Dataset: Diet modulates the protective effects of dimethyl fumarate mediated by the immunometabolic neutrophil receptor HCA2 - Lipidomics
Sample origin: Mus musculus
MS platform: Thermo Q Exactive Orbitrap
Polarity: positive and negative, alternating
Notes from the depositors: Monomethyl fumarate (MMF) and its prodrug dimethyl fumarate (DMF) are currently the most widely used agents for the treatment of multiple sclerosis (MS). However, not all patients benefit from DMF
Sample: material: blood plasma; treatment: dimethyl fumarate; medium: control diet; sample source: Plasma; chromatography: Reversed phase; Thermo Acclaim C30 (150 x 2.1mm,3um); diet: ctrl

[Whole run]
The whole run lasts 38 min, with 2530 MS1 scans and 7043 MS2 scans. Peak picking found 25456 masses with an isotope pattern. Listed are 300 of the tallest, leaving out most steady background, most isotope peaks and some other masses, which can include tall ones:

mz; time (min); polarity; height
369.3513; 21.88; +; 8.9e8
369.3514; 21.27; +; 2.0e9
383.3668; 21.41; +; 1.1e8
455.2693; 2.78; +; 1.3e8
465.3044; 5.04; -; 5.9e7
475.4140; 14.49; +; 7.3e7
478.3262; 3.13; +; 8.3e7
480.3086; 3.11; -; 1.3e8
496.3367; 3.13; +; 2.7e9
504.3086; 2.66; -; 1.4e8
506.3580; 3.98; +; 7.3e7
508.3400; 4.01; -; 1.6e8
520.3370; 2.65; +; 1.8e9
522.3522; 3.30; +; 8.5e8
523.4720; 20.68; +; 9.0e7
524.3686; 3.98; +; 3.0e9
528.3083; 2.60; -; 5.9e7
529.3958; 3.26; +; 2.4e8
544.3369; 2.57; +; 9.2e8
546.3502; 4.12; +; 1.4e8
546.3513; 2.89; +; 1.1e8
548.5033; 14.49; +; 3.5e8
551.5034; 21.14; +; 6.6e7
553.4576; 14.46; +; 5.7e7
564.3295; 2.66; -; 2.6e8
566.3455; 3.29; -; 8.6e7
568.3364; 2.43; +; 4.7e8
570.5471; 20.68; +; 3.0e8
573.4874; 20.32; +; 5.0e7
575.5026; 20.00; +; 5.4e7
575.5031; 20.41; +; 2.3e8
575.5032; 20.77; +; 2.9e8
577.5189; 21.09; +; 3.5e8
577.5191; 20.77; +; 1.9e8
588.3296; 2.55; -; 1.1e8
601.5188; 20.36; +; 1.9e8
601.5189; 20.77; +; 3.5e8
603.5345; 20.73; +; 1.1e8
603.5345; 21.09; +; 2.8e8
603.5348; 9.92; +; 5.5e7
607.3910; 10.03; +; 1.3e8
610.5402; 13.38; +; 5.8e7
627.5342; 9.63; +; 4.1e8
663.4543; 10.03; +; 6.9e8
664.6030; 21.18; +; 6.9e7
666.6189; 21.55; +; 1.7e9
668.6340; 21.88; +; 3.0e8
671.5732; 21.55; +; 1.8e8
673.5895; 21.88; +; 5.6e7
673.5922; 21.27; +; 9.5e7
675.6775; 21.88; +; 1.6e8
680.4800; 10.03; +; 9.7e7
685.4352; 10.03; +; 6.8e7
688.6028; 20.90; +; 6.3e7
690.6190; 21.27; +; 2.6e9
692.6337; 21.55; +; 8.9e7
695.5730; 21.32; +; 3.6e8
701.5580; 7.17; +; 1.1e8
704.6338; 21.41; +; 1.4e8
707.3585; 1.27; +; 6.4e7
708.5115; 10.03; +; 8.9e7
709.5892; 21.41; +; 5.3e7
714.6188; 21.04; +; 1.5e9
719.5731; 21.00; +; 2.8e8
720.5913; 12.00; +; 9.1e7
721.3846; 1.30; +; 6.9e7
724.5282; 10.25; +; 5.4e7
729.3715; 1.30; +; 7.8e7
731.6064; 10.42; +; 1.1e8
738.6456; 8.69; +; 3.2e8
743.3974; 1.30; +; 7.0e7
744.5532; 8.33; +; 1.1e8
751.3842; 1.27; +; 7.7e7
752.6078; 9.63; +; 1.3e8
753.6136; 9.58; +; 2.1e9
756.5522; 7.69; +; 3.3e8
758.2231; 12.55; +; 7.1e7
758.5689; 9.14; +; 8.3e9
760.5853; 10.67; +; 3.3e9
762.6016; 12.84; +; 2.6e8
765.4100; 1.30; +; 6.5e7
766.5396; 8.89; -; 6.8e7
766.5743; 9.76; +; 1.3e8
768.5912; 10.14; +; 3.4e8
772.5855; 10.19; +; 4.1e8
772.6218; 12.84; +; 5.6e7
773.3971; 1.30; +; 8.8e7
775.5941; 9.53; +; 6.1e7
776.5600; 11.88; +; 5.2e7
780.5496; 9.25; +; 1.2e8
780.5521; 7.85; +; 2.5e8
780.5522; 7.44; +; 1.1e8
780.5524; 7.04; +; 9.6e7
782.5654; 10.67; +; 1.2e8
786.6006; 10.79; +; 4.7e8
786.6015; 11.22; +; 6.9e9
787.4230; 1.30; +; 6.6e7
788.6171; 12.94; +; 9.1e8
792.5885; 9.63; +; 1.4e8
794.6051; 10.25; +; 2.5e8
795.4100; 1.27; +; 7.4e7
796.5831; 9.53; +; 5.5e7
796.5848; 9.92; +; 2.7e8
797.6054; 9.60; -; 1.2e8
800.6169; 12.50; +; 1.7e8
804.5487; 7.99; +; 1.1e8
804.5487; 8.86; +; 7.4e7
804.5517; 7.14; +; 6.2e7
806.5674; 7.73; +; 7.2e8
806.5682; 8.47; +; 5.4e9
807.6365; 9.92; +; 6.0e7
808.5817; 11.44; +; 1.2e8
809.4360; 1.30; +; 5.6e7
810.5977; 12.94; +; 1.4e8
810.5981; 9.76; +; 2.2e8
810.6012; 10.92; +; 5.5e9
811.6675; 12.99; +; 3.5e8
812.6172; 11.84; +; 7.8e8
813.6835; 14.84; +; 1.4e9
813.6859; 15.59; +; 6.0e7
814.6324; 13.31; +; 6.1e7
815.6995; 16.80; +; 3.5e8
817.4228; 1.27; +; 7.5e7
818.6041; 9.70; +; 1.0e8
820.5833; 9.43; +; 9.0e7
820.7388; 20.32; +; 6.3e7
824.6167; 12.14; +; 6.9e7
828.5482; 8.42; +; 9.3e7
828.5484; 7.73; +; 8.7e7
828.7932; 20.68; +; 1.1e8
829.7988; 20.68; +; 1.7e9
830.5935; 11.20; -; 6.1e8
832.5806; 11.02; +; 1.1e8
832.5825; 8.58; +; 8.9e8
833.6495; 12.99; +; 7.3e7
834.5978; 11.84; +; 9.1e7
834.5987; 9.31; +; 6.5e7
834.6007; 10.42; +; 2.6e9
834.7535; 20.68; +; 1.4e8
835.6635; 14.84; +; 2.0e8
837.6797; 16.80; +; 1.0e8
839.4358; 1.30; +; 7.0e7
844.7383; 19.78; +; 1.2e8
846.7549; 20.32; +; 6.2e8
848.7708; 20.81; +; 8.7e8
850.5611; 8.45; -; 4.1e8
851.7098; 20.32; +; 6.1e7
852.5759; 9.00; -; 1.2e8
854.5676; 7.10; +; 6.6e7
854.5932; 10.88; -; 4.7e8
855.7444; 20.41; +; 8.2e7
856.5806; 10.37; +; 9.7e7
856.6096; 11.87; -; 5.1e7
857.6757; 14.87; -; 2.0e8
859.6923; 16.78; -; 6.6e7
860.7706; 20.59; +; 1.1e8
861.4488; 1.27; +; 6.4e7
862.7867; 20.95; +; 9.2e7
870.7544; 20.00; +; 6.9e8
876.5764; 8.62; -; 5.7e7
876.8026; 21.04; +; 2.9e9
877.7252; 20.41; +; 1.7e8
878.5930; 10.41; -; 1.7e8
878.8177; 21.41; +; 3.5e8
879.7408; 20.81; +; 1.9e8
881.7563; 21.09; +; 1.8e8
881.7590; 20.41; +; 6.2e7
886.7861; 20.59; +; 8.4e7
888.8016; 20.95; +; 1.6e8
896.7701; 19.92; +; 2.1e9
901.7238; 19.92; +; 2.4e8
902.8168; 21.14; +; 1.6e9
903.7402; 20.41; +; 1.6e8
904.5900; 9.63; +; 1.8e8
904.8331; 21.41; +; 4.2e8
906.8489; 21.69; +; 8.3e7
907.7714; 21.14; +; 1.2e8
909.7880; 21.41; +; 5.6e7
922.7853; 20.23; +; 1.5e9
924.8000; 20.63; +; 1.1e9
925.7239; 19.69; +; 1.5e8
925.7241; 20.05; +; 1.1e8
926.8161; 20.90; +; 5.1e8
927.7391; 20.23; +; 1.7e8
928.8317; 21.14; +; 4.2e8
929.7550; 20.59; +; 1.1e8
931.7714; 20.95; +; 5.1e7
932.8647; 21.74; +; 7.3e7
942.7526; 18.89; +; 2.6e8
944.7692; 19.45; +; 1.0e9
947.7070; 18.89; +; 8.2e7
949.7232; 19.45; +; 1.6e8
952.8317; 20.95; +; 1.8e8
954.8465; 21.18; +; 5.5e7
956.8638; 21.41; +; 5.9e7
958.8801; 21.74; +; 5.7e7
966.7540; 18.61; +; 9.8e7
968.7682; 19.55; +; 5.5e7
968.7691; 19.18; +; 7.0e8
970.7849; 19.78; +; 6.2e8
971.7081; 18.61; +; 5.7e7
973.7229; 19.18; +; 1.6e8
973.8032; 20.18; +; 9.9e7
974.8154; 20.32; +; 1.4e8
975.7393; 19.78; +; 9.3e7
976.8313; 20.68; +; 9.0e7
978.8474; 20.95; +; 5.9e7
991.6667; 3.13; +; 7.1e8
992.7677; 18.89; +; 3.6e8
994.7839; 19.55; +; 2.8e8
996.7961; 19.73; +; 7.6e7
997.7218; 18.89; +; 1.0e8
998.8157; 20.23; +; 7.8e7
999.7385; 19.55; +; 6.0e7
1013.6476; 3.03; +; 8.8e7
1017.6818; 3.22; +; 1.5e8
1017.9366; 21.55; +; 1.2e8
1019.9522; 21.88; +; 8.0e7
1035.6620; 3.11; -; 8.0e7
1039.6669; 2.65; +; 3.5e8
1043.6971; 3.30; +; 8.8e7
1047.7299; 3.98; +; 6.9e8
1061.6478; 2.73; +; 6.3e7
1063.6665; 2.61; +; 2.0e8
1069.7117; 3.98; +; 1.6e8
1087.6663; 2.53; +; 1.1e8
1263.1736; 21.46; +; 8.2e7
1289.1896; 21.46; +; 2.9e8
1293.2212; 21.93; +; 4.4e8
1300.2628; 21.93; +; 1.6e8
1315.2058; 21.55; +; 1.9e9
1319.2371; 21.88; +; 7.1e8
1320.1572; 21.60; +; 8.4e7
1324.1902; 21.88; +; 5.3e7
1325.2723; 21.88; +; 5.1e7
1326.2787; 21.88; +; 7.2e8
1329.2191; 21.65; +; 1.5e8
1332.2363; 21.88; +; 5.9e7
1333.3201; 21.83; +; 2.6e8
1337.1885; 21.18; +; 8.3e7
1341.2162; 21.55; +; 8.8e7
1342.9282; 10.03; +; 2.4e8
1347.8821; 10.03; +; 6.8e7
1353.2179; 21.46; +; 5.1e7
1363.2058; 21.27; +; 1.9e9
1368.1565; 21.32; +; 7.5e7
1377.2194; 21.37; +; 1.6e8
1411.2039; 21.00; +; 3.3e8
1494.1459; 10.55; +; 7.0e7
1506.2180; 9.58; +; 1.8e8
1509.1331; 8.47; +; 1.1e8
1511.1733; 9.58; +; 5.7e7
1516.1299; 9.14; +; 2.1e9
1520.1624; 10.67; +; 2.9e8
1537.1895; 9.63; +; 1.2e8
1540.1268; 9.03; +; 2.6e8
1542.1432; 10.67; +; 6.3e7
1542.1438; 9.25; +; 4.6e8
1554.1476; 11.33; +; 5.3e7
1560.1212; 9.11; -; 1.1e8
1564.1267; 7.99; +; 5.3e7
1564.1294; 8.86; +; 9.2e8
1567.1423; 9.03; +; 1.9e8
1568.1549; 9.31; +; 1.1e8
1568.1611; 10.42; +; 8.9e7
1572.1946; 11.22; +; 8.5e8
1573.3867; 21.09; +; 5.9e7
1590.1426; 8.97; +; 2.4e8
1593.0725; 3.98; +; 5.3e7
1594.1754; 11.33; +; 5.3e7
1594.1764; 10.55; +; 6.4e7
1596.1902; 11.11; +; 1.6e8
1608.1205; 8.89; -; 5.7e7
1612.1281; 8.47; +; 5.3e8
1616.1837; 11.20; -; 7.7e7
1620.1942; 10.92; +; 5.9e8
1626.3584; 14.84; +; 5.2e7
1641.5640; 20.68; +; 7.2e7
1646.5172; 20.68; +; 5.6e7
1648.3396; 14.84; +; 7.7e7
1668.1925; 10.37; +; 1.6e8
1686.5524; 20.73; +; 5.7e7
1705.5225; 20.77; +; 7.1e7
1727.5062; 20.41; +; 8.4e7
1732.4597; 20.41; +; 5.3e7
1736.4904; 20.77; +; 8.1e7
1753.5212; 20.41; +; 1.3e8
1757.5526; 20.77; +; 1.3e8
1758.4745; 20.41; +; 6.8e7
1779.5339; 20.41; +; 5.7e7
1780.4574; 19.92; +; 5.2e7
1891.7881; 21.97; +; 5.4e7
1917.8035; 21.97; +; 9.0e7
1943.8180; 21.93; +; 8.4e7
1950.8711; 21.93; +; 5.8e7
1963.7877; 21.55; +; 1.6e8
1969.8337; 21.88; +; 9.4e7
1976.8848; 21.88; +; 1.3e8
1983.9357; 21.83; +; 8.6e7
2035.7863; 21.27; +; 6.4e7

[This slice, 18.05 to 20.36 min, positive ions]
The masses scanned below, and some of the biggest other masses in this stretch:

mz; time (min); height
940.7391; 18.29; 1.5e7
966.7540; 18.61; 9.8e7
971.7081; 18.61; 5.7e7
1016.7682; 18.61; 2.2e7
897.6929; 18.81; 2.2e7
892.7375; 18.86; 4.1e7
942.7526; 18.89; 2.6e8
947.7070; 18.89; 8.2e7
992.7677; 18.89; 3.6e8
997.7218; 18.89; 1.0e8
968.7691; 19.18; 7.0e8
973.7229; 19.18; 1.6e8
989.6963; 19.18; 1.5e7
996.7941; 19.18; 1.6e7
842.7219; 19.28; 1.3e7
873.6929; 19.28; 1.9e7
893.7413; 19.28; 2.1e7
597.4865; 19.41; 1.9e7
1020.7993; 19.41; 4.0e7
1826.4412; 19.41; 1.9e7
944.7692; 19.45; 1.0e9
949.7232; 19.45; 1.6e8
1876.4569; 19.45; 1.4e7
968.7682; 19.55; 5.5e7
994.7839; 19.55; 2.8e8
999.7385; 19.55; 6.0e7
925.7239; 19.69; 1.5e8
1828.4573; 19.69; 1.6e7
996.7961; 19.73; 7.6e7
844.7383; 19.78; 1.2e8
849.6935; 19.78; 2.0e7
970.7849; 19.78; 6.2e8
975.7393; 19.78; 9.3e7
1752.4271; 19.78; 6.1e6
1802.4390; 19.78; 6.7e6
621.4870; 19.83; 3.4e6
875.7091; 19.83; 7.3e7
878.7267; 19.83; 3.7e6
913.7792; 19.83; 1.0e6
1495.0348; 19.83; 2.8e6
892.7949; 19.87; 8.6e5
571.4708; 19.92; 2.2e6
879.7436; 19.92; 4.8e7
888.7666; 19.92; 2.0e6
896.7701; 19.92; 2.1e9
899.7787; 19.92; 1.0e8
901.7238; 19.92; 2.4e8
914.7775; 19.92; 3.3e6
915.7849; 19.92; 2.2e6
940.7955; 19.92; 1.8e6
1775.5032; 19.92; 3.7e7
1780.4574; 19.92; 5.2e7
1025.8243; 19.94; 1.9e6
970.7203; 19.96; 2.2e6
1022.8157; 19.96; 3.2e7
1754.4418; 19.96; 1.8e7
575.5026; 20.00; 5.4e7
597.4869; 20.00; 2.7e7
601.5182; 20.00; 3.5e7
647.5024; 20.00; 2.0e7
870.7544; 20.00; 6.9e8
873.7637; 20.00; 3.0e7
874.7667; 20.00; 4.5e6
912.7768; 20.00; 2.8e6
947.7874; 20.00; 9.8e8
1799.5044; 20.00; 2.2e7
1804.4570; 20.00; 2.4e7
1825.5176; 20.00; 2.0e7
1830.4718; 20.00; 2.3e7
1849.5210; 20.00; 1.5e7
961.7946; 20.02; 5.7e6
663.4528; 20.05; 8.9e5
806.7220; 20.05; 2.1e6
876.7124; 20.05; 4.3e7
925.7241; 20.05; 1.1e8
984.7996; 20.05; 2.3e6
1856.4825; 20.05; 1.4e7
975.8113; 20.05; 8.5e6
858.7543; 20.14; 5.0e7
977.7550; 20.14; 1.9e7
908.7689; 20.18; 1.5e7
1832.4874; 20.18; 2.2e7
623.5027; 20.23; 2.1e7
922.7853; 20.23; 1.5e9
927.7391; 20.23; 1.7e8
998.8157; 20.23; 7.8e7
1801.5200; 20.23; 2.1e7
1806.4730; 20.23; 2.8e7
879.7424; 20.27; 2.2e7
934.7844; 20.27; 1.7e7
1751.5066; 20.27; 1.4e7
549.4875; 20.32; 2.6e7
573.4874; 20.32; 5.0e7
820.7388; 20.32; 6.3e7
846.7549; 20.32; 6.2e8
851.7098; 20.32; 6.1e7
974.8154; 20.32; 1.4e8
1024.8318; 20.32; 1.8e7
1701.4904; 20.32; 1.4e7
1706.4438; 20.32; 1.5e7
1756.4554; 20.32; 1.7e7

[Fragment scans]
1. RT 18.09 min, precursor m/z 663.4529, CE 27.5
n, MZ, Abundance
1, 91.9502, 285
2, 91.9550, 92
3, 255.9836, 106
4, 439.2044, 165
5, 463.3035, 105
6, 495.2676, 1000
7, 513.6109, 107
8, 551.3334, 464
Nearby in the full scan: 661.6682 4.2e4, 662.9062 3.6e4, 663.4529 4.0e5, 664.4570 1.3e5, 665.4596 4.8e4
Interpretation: [M+H]+ of C42H63O4P; probably Tris(2,4-di-tert-butylphenyl)phosphate, CC(C)(C)c1ccc(OP(=O)(Oc2ccc(C(C)(C)C)cc2C(C)(C)C)Oc2ccc(C(C)(C)C)cc2C(C)(C)C)c(C(C)(C)C)c1 or a near isomer.
Fragment ions: 439.2044 = C26H32O4P+; 495.2676 = C30H40O4P+; 551.3334 = C34H48O4P+
Chance of each structure for C42H63O4P [M+H]+: 0.38 Tris(2,4-di-tert-butylphenyl)phosphate, CC(C)(C)c1ccc(OP(=O)(Oc2ccc(C(C)(C)C)cc2C(C)(C)C)Oc2ccc(C(C)(C)C)cc2C(C)(C)C)c(C(C)(C)C)c1; 0.07 tris(3,5-ditert-butylphenyl) phosphate, CC(C)(C)c1cc(OP(=O)(Oc2cc(C(C)(C)C)cc(C(C)(C)C)c2)Oc2cc(C(C)(C)C)cc(C(C)(C)C)c2)cc(C(C)(C)C)c1; 0.55 something else

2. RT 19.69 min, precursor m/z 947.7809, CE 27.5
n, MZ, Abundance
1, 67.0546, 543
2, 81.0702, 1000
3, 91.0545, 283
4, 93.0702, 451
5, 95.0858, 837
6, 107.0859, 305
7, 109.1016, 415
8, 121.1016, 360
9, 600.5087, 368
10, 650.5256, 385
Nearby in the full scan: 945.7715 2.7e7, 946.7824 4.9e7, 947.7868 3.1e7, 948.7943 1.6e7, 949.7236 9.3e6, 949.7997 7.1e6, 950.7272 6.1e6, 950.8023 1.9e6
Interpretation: Ion formula probably C60H103N2O6+. Another ion of the same compound would help confirm this.
Fragment ions: 67.0546 = C5H7+; 81.0702 = C6H9+; 91.0545 = C7H7+; 93.0702 = C7H9+; 95.0858 = C7H11+; 107.0859 = C8H11+; 109.1016 = C8H13+; 121.1016 = C9H13+

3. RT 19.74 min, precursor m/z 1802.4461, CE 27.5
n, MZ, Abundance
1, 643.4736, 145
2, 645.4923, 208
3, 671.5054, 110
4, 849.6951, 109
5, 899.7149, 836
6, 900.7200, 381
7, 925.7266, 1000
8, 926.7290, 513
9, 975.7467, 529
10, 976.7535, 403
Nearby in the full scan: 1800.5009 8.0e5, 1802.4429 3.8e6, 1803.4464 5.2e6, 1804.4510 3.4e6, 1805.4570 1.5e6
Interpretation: Ion formula probably C118H193O12+. Another ion of the same compound would help confirm this. Much of the strong signal is not assigned to this ion.

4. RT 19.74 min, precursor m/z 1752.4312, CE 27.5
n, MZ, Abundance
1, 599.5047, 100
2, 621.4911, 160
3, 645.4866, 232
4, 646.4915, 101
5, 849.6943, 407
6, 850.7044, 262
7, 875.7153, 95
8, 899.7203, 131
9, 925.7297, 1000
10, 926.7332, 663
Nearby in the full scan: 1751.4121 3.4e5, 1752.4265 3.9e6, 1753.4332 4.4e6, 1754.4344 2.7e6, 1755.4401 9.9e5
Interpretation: Ion formula probably C112H192NaO12+. Another ion of the same compound would help confirm this. Much of the strong signal is not assigned to this ion.

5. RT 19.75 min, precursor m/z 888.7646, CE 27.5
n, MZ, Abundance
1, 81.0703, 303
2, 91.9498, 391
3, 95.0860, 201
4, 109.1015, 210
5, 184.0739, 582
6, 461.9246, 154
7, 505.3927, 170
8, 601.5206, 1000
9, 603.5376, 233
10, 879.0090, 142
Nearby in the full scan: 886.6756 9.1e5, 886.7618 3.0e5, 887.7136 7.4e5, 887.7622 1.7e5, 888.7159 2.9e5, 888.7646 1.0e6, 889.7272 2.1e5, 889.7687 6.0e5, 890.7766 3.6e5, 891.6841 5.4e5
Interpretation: By mass alone: 109.1015 C8H13+, 95.0860 C7H11+, 81.0703 C6H9+.

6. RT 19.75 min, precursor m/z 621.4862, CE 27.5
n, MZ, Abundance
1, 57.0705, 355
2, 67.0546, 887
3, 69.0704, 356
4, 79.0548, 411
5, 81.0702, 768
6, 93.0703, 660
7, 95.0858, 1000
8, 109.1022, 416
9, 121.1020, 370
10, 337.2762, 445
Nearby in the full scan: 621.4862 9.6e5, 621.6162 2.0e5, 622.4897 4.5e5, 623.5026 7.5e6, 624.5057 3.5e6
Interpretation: Ion formula probably C41H65O4+.
Fragment ions: 57.0705 = C4H9+; 67.0546 = C5H7+; 69.0704 = C5H9+; 79.0548 = C6H7+; 81.0702 = C6H9+; 93.0703 = C7H9+; 95.0858 = C7H11+; 109.1022 = C8H13+; 121.1020 = C9H13+; 337.2762 = C21H37O3+

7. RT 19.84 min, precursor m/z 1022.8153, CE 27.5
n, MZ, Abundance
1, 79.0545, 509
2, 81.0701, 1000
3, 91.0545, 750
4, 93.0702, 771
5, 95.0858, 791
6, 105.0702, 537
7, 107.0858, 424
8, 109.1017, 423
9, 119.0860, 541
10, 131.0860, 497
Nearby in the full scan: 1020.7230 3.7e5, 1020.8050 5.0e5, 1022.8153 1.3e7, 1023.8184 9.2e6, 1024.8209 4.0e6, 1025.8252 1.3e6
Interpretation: Ion formula probably C67H108NO6+.
Fragment ions: 79.0545 = C6H7+; 81.0701 = C6H9+; 91.0545 = C7H7+; 93.0702 = C7H9+; 95.0858 = C7H11+; 105.0702 = C8H9+; 107.0858 = C8H11+; 109.1017 = C8H13+; 119.0860 = C9H11+; 131.0860 = C10H11+

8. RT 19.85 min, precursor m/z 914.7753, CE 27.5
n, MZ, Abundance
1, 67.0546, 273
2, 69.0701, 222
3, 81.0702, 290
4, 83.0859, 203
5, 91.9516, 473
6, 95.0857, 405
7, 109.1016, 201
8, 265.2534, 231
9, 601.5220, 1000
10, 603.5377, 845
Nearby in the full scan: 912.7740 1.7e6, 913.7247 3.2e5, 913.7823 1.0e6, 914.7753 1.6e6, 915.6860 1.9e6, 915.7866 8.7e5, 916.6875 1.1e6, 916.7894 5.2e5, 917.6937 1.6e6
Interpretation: Ion formula probably C57H104NO7+.
Fragment ions: 67.0546 = C5H7+; 69.0701 = C5H9+; 81.0702 = C6H9+; 83.0859 = C6H11+; 95.0857 = C7H11+; 109.1016 = C8H13+; 265.2534 = C18H33O+; 601.5220 = C39H69O4+; 603.5377 = C39H71O4+

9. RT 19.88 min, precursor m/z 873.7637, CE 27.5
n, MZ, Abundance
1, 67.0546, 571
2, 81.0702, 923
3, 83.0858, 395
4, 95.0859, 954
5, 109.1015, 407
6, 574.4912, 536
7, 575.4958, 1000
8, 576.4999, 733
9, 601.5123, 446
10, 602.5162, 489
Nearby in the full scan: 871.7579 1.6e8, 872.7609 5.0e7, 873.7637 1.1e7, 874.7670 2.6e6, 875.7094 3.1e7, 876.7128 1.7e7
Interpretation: Ion formula probably C54H101N2O6+. Another ion of the same compound would help confirm this.
Fragment ions: 67.0546 = C5H7+; 81.0702 = C6H9+; 83.0858 = C6H11+; 95.0859 = C7H11+; 109.1015 = C8H13+; 575.4958 = C36H65NO4+•; 576.4999 = C36H66NO4+; 601.5123 = C38H67NO4+•; 602.5162 = C38H68NO4+

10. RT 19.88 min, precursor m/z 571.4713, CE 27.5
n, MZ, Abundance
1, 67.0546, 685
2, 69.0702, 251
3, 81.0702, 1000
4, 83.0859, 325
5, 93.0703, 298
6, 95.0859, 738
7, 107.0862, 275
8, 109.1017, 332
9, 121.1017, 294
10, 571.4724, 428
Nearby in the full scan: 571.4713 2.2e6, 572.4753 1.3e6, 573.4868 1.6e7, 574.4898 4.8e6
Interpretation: Ion C37H63O4+, likely [M+H-H2O]+ of C37H64O5; structure open.
Fragment ions: 67.0546 = C5H7+; 69.0702 = C5H9+; 81.0702 = C6H9+; 83.0859 = C6H11+; 93.0703 = C7H9+; 95.0859 = C7H11+; 107.0862 = C8H11+; 109.1017 = C8H13+; 121.1017 = C9H13+; 571.4724 = C37H63O4+ (precursor)

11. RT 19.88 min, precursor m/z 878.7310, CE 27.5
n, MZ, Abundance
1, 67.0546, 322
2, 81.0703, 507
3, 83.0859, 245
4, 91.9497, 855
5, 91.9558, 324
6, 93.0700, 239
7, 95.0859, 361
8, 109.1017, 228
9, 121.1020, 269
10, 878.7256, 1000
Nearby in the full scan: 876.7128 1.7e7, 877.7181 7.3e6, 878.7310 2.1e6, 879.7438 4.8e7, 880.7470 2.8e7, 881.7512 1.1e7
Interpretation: By mass alone: 121.1020 C9H13+, 109.1017 C8H13+, 95.0859 C7H11+, 93.0700 C7H9+, 83.0859 C6H11+, 81.0703 C6H9+, 67.0546 C5H7+.

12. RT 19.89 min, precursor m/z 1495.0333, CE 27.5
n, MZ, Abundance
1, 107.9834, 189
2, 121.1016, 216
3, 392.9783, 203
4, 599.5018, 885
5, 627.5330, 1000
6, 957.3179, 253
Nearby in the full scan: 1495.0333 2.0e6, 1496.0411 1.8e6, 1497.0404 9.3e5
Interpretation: Ion formula probably C83H150NO17P2+. Much of the strong signal is not assigned to this ion.

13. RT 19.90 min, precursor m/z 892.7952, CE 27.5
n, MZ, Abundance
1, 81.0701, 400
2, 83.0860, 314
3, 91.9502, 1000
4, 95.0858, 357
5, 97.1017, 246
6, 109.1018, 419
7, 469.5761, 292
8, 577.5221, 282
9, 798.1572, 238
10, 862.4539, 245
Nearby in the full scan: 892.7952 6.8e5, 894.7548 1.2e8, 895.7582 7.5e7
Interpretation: Ion formula probably C55H106NO7+. This spectrum alone may not be enough to confirm it.
Fragment ions: 81.0701 = C6H9+; 83.0860 = C6H11+; 95.0858 = C7H11+; 97.1017 = C7H13+; 109.1018 = C8H13+; 577.5221 = C37H69O4+

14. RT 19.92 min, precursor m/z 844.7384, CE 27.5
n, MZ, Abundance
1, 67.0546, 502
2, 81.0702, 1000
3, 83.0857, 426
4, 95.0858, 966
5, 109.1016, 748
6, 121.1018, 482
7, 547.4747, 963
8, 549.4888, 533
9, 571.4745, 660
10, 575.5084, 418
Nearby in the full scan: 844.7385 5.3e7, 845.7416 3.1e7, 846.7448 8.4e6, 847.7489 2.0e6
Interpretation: Lipid: TG 50:4 (C53H94O6, [M+NH4]+).
Fragment ions: 67.0546 = C5H7+; 81.0702 = C6H9+; 83.0857 = C6H11+; 95.0858 = C7H11+; 109.1016 = C8H13+; 121.1018 = C9H13+; 547.4747 = C35H63O4+; 549.4888 = C35H65O4+; 571.4745 = C37H63O4+; 575.5084 = C37H67O4+

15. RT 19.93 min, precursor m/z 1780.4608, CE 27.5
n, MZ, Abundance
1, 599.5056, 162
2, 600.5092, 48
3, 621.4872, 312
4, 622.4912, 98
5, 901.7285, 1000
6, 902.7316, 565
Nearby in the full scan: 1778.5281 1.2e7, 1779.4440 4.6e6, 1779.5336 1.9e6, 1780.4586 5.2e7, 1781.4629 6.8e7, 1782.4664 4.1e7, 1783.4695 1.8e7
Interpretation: Composition C114H196NaO12+; not identified further. Another ion of the same compound would help confirm this. Much of the strong signal is not assigned to this ion.

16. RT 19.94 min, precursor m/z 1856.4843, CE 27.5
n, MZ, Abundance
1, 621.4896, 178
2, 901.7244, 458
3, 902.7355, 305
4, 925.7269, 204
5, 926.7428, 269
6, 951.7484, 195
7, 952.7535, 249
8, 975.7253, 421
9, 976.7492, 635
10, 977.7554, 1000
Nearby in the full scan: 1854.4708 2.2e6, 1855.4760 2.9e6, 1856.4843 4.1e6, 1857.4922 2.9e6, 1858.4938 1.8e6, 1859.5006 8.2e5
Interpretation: Ion formula probably C120H200NaO12+. Another ion of the same compound would help confirm this. Much of the strong signal is not assigned to this ion.

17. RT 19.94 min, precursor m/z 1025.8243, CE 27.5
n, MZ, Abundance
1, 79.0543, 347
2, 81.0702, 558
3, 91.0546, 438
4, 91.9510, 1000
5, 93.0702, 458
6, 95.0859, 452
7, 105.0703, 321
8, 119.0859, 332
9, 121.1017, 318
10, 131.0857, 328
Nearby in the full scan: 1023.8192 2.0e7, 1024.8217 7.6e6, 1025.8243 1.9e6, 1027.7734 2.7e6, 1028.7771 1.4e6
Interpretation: Ion formula probably C66H109N2O6+. Another ion of the same compound would help confirm this.
Fragment ions: 79.0543 = C6H7+; 81.0702 = C6H9+; 91.0546 = C7H7+; 93.0702 = C7H9+; 95.0859 = C7H11+; 105.0703 = C8H9+; 119.0859 = C9H11+; 121.1017 = C9H13+; 131.0857 = C10H11+

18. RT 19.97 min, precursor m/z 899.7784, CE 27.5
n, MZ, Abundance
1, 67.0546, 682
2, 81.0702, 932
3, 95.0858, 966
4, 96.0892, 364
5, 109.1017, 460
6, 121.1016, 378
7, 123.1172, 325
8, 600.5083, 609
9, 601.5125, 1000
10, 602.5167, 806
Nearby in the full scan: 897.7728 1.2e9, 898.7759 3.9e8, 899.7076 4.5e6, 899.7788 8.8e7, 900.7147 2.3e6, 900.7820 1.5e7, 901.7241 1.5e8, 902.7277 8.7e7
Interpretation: Composition C56H103N2O6+; not identified further. Another ion of the same compound would help confirm this.
Fragment ions: 67.0546 = C5H7+; 81.0702 = C6H9+; 95.0858 = C7H11+; 109.1017 = C8H13+; 121.1016 = C9H13+; 123.1172 = C9H15+; 601.5125 = C38H67NO4+•; 602.5167 = C38H68NO4+

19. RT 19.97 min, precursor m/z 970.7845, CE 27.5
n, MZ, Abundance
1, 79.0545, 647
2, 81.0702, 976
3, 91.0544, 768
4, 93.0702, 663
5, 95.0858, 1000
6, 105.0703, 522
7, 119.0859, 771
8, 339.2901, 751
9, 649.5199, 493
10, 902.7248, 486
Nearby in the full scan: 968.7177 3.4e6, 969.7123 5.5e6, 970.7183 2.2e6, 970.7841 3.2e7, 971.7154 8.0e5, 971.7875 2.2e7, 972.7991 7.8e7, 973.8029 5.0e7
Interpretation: Composition C63H104NO6+; not identified further. Class: Glycerolipids.
Fragment ions: 79.0545 = C6H7+; 81.0702 = C6H9+; 91.0544 = C7H7+; 93.0702 = C7H9+; 95.0858 = C7H11+; 105.0703 = C8H9+; 119.0859 = C9H11+; 339.2901 = C21H39O3+; 649.5199 = C43H69O4+; 902.7248 = C58H96NO6+ (loss of C5H8)

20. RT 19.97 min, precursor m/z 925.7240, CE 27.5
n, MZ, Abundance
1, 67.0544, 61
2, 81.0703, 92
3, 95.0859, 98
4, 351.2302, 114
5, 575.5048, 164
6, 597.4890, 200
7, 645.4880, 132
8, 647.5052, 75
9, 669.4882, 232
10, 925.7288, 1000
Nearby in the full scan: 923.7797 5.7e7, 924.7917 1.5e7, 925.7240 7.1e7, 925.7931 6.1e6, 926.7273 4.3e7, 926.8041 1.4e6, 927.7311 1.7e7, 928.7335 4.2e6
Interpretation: Ion C59H98NaO6+, likely [M+Na]+ of C59H98O6; structure open. Class: Glycerolipids.
Fragment ions: 67.0544 = C5H7+; 81.0703 = C6H9+; 95.0859 = C7H11+; 351.2302 = C22H32NaO2+; 669.4882 = C43H66NaO4+; 925.7288 = C59H98NaO6+ (precursor)

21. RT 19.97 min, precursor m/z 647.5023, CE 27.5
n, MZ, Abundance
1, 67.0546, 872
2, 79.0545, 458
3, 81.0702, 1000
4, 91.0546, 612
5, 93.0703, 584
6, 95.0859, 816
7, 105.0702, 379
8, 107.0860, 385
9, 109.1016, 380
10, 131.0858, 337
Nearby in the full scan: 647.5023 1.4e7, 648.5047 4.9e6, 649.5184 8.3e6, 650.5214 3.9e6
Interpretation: Composition C41H68NaO4+; not identified further. Another ion of the same compound would help confirm this.
Fragment ions: 67.0546 = C5H7+; 79.0545 = C6H7+; 81.0702 = C6H9+; 91.0546 = C7H7+; 93.0703 = C7H9+; 95.0859 = C7H11+; 105.0702 = C8H9+; 107.0860 = C8H11+; 109.1016 = C8H13+; 131.0858 = C10H11+

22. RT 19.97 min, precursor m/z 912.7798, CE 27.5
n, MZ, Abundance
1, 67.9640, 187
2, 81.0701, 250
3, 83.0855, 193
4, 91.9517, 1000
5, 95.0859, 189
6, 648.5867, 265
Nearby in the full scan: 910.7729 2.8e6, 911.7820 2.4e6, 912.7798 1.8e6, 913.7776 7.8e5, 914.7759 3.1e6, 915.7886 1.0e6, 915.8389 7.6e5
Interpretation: By mass alone: 95.0859 C7H11+, 83.0855 C6H11+, 81.0701 C6H9+.

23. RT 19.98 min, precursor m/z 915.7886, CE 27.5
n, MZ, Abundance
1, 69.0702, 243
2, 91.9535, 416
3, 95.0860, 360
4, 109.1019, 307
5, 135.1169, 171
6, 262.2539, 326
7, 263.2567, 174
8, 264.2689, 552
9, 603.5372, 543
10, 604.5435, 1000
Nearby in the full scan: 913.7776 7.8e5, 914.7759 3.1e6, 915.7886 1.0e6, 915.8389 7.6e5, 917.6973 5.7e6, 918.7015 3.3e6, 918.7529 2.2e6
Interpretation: Ion formula probably C57H104NO7+. What was isolated is the M+1 isotope of that ion.

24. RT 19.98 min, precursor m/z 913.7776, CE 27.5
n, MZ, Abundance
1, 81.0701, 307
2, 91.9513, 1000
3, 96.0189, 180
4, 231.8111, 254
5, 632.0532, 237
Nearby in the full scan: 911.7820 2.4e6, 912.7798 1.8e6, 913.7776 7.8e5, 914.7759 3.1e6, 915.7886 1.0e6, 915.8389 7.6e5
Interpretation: By mass alone: 96.0189 C3H2N3O+, 81.0701 C6H9+.

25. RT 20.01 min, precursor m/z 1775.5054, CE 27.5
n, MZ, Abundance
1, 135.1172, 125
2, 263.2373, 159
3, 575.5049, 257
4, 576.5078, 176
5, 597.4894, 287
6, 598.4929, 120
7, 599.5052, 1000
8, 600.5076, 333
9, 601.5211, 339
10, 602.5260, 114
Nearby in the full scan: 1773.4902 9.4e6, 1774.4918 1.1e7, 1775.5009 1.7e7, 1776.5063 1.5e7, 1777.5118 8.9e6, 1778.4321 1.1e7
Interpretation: Composition C114H200NO12+; not identified further. Another ion of the same compound would help confirm this. Much of the strong signal is not assigned to this ion.

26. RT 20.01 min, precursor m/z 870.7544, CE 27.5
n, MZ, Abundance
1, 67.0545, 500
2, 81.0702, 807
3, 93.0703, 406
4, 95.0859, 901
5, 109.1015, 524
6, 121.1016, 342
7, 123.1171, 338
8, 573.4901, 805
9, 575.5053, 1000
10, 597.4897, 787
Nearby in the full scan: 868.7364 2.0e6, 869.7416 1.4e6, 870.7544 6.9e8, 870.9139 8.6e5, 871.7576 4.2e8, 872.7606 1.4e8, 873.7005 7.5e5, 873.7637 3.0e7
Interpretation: triacylglycerol; TG 52:5; C55H96O6; [M+NH4]+.
Fragment ions: 67.0545 = C5H7+; 81.0702 = C6H9+; 93.0703 = C7H9+; 95.0859 = C7H11+; 109.1015 = C8H13+; 121.1016 = C9H13+; 123.1171 = C9H15+; 573.4901 = C37H65O4+; 575.5053 = C37H67O4+; 597.4897 = C39H65O4+

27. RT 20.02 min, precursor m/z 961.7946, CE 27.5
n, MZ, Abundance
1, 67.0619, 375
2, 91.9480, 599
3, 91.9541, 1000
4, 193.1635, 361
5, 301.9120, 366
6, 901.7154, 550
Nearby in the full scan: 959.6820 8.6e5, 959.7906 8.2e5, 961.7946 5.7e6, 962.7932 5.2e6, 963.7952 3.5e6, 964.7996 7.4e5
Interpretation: Ion formula probably C61H105N2O6+. Another ion of the same compound would help confirm this. Much of the strong signal is not assigned to this ion.

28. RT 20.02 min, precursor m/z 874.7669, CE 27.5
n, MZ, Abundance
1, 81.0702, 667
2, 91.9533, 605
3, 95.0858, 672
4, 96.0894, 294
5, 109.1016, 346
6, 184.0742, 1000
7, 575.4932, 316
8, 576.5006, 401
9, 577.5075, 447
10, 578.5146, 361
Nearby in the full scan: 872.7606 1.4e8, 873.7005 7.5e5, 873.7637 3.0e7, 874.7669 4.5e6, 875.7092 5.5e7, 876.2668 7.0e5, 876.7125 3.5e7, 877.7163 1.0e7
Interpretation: [M+H]+ of PC O-43:0, C51H104NO7P (rule-based lipid annotation). Only the total of carbons and double bonds is known.
Fragment ions: 81.0702 = C6H9+; 95.0858 = C7H11+; 109.1016 = C8H13+; 184.0742 = C5H15NO4P+

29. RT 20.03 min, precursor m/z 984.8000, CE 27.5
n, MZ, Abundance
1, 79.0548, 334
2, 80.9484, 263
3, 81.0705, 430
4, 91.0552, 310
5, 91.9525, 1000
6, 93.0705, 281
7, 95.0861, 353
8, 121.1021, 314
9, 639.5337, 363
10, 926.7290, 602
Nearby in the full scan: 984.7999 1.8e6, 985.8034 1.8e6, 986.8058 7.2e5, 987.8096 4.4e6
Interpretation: Ion formula probably C64H106NO6+. Class: Glycerolipids.
Fragment ions: 79.0548 = C6H7+; 81.0705 = C6H9+; 91.0552 = C7H7+; 93.0705 = C7H9+; 95.0861 = C7H11+; 121.1021 = C9H13+; 639.5337 = C42H71O4+; 926.7290 = C60H96NO6+ (loss of C4H10)

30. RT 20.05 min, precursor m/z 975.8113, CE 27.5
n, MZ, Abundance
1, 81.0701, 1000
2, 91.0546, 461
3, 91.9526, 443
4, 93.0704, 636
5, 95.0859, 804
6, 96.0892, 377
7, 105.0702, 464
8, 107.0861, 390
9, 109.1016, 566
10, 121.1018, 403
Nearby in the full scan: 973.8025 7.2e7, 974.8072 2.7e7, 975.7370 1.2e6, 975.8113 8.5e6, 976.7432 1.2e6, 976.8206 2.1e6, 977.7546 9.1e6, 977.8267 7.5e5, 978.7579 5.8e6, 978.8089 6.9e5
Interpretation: Ion formula probably C62H107N2O6+. Another ion of the same compound would help confirm this.
Fragment ions: 81.0701 = C6H9+; 91.0546 = C7H7+; 93.0704 = C7H9+; 95.0859 = C7H11+; 105.0702 = C8H9+; 107.0861 = C8H11+; 109.1016 = C8H13+; 121.1018 = C9H13+

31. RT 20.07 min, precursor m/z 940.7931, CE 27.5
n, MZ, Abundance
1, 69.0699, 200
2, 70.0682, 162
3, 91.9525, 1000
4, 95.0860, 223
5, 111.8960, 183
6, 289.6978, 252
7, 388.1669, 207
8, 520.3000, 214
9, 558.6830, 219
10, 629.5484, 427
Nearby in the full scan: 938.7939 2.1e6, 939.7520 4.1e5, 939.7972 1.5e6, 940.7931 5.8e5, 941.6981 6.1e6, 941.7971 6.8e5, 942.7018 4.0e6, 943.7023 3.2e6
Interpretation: By mass alone: 95.0860 C7H11+, 69.0699 C5H9+.

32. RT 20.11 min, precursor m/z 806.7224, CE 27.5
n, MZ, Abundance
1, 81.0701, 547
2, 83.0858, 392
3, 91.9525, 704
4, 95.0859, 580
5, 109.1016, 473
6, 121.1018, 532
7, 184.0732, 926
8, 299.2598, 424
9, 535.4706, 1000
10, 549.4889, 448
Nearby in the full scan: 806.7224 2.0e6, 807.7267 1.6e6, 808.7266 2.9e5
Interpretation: [M+NH4]+ of TG 47:2, C50H92O6 (rule-based lipid annotation).
Fragment ions: 81.0701 = C6H9+; 83.0858 = C6H11+; 95.0859 = C7H11+; 109.1016 = C8H13+; 121.1018 = C9H13+; 299.2598 = C18H35O3+; 535.4706 = C34H63O4+; 549.4889 = C35H65O4+

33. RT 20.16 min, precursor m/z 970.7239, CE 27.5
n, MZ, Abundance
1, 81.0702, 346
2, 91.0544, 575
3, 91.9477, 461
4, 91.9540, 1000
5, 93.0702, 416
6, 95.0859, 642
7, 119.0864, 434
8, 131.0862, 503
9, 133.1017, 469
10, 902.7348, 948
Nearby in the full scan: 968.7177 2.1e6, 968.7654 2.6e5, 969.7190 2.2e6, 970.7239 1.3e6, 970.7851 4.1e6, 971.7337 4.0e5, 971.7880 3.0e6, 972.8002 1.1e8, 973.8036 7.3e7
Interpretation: Ion formula probably C60H101KNO6+. Another ion of the same compound would help confirm this. The spectrum may be mixed.
Fragment ions: 81.0702 = C6H9+; 91.0544 = C7H7+; 93.0702 = C7H9+; 95.0859 = C7H11+; 119.0864 = C9H11+; 131.0862 = C10H11+; 133.1017 = C10H13+

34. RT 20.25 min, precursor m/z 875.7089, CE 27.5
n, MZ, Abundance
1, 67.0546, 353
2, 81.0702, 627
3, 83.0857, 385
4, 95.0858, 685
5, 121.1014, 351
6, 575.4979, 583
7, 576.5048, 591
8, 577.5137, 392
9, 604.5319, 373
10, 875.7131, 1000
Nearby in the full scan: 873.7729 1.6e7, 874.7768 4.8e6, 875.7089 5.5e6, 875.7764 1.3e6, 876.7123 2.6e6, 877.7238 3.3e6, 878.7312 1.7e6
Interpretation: Ion C55H96NaO6+, likely [M+Na]+ of C55H96O6; structure open. Class: Glycerolipids. A better scan would help confirm this.
Fragment ions: 67.0546 = C5H7+; 81.0702 = C6H9+; 83.0857 = C6H11+; 95.0858 = C7H11+; 121.1014 = C9H13+; 875.7131 = C55H96NaO6+ (precursor)

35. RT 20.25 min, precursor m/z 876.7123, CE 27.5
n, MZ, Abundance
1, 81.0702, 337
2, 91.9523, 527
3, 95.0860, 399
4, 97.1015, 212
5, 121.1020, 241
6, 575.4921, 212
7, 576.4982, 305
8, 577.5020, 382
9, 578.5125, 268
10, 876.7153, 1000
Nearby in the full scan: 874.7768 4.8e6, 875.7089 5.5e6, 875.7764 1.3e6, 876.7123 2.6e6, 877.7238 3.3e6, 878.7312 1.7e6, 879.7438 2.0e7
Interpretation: By mass alone: 121.1020 C9H13+, 97.1015 C7H13+, 95.0860 C7H11+, 81.0702 C6H9+.

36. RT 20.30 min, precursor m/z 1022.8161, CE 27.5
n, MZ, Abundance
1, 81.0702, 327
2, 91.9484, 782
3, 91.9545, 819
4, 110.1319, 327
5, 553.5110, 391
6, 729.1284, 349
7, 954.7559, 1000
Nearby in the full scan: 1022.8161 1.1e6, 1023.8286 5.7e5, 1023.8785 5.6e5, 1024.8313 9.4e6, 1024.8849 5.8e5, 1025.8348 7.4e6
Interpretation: Ion formula probably C67H108NO6+. A better scan would help confirm this. Much of the strong signal is not assigned to this ion.

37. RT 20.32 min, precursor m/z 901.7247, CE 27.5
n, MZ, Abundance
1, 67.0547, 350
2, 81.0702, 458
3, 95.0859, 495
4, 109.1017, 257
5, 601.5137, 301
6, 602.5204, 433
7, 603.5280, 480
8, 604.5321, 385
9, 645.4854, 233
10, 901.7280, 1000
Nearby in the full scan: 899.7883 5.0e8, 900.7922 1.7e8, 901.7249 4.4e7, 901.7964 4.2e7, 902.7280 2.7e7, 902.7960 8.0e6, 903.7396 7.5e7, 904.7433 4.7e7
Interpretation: Ion formula probably C57H98NaO6+.
Fragment ions: 67.0547 = C5H7+; 81.0702 = C6H9+; 95.0859 = C7H11+; 109.1017 = C8H13+; 645.4854 = C41H66NaO4+; 901.7280 = C57H98NaO6+ (precursor)

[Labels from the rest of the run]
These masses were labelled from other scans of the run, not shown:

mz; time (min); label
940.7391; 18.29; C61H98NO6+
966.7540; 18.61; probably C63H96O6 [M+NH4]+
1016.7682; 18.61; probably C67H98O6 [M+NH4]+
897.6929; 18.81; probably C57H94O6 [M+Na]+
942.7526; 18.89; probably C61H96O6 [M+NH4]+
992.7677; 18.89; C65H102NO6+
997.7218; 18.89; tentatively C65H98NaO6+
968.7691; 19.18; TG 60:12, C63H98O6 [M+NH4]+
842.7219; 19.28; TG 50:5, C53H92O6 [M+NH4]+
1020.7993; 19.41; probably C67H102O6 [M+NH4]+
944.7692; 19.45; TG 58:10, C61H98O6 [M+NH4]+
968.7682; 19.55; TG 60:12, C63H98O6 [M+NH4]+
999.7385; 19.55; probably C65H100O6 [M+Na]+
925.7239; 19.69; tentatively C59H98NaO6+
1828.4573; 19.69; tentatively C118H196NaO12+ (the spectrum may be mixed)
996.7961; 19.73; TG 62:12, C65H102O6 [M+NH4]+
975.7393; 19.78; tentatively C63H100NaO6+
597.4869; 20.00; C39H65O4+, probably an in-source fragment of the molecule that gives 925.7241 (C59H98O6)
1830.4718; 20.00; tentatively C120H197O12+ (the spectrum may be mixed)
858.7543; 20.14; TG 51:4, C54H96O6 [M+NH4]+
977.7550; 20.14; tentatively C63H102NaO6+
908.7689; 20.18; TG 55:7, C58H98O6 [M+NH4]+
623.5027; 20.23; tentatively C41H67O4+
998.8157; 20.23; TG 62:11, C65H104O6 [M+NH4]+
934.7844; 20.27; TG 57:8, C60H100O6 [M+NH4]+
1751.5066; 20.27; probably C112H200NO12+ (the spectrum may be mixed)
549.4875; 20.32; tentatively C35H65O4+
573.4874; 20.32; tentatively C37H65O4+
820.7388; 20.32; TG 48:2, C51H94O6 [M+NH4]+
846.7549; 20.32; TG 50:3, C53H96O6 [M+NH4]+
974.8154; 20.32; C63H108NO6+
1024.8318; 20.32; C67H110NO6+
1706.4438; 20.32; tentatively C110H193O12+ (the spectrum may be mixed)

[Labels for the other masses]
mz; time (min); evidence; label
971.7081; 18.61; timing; probably [M+Na]+ of the molecule that gives 966.7540 (C63H96O6)
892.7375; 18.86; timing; probably [M+NH4]+ of the molecule that gives 897.6929 (C57H94O6)
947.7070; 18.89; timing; probably [M+Na]+ of the molecule that gives 942.7526 (C61H96O6)
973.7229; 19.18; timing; probably [M+Na]+ of the molecule that gives 968.7691 (TG 60:12)
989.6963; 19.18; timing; probably [M+K]+ of the molecule that gives 968.7691 (TG 60:12)
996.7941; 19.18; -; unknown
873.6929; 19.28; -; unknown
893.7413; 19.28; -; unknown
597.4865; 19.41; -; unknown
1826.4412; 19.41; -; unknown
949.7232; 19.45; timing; probably [M+Na]+ of the molecule that gives 944.7692 (TG 58:10)
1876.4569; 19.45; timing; probably [2M+Na]+ of the molecule that gives 944.7692 (TG 58:10)
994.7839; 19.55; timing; probably [M+NH4]+ of the molecule that gives 999.7385 (C65H100O6)
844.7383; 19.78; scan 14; TG 50:4, C53H94O6 [M+NH4]+
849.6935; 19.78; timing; probably [M+Na]+ of the molecule that gives 844.7383 (TG 50:4)
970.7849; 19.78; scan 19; C63H104NO6+
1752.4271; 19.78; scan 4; tentatively C112H192NaO12+ (the spectrum may be mixed)
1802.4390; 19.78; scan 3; tentatively C118H193O12+ (the spectrum may be mixed)
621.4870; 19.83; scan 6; tentatively C41H65O4+
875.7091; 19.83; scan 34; probably C55H96O6 [M+Na]+
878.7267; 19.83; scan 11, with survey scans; probably an isotope peak of 875.7091
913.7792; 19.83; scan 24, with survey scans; probably an isotope peak of 912.7768
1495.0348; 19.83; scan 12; tentatively C83H150NO17P2+ (the spectrum may be mixed)
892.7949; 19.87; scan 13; tentatively C55H106NO7+
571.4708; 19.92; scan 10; probably C37H64O5 [M+H-H2O]+
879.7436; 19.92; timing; probably [M+H]+ of the molecule that gives 901.7238 (tentatively C57H98O6)
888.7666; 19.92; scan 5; unknown
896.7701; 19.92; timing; probably [M+NH4]+ of the molecule that gives 901.7238 (tentatively C57H98O6)
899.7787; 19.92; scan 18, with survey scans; probably an isotope peak of 896.7701, and not the ion that its scan alone suggests
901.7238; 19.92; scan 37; tentatively C57H98NaO6+, which with 879.7436, 896.7701 and 1780.4574 fits [M+Na]+ of C57H98O6
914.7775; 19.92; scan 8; tentatively C57H104NO7+
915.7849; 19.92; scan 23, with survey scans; probably an isotope peak of 914.7775
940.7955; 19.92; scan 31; unknown
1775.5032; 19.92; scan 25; probably C114H200NO12+ (the spectrum may be mixed)
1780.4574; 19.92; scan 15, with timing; probably [2M+Na]+ of the molecule that gives 901.7238 (tentatively C57H98O6)
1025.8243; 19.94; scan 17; tentatively C66H109N2O6+
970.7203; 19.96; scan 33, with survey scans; probably an isotope peak of 969.7133, and not the ion that its scan alone suggests
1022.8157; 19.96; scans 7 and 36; tentatively C67H108NO6+
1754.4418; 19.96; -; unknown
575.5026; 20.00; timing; probably an in-source fragment of the molecule that gives 925.7241 (C59H98O6)
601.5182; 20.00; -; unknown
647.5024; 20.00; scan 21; probably C41H68NaO4+
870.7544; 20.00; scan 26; TG 52:5, C55H96O6 [M+NH4]+
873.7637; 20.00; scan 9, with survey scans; probably an isotope peak of 870.7544, and not the ion that its scan alone suggests
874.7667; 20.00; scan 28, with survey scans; probably an isotope peak of 870.7544, and not the ion that its scan alone suggests
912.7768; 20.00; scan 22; unknown
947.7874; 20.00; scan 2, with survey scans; probably an isotope peak of 946.7845, and not the ion that its scan alone suggests
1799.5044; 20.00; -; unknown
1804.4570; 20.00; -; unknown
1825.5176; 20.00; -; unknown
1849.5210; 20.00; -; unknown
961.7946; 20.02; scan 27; tentatively C61H105N2O6+ (the spectrum may be mixed)
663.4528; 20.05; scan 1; likely Tris(2,4-di-tert-butylphenyl)phosphate or an isomer, C42H63O4P [M+H]+, usually a lab contaminant
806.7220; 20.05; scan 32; TG 47:2, C50H92O6 [M+NH4]+
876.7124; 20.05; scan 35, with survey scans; probably an isotope peak of 875.7091
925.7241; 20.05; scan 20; probably C59H98O6 [M+Na]+
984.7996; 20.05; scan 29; tentatively C64H106NO6+
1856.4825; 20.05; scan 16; tentatively C120H200NaO12+ (the spectrum may be mixed)
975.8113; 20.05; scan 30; tentatively C62H107N2O6+
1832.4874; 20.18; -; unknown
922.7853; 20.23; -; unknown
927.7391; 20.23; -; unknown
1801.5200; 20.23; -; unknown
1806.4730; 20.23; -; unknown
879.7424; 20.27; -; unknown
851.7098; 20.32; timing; probably [M+Na]+ of the molecule that gives 846.7549 (TG 50:3)
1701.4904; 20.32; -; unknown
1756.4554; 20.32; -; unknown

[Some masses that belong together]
- At 18.61 min, 2 masses probably come from one molecule, C63H96O6: 966.7540 [M+NH4]+ and 971.7081 [M+Na]+.
- At 18.81 min, 2 masses probably come from one molecule, C57H94O6: 897.6929 [M+Na]+ and 892.7375 [M+NH4]+.
- At 18.89 min, 2 masses probably come from one molecule, C61H96O6: 942.7526 [M+NH4]+ and 947.7070 [M+Na]+.
- At 19.18 min, 3 masses probably come from one molecule, TG 60:12 (C63H98O6): 968.7691 [M+NH4]+, 973.7229 [M+Na]+ and 989.6963 [M+K]+.
- At 19.45 min, 3 masses probably come from one molecule, TG 58:10 (C61H98O6): 944.7692 [M+NH4]+, 949.7232 [M+Na]+ and 1876.4569 [2M+Na]+.
- At 19.55 min, 2 masses probably come from one molecule, C65H100O6: 999.7385 [M+Na]+ and 994.7839 [M+NH4]+.
- At 19.78 min, 2 masses probably come from one molecule, TG 50:4 (C53H94O6): 844.7383 [M+NH4]+ and 849.6935 [M+Na]+.
- At 19.92 min, 4 masses probably come from one molecule, C57H98O6: 901.7238 [M+Na]+, 879.7436 [M+H]+, 896.7701 [M+NH4]+ and 1780.4574 [2M+Na]+.
- At 20.05 min, 3 masses probably come from one molecule, C59H98O6: 925.7241 [M+Na]+, 575.5026 fragment and 597.4869 fragment.
- At 20.32 min, 2 masses probably come from one molecule, TG 50:3 (C53H96O6): 846.7549 [M+NH4]+ and 851.7098 [M+Na]+.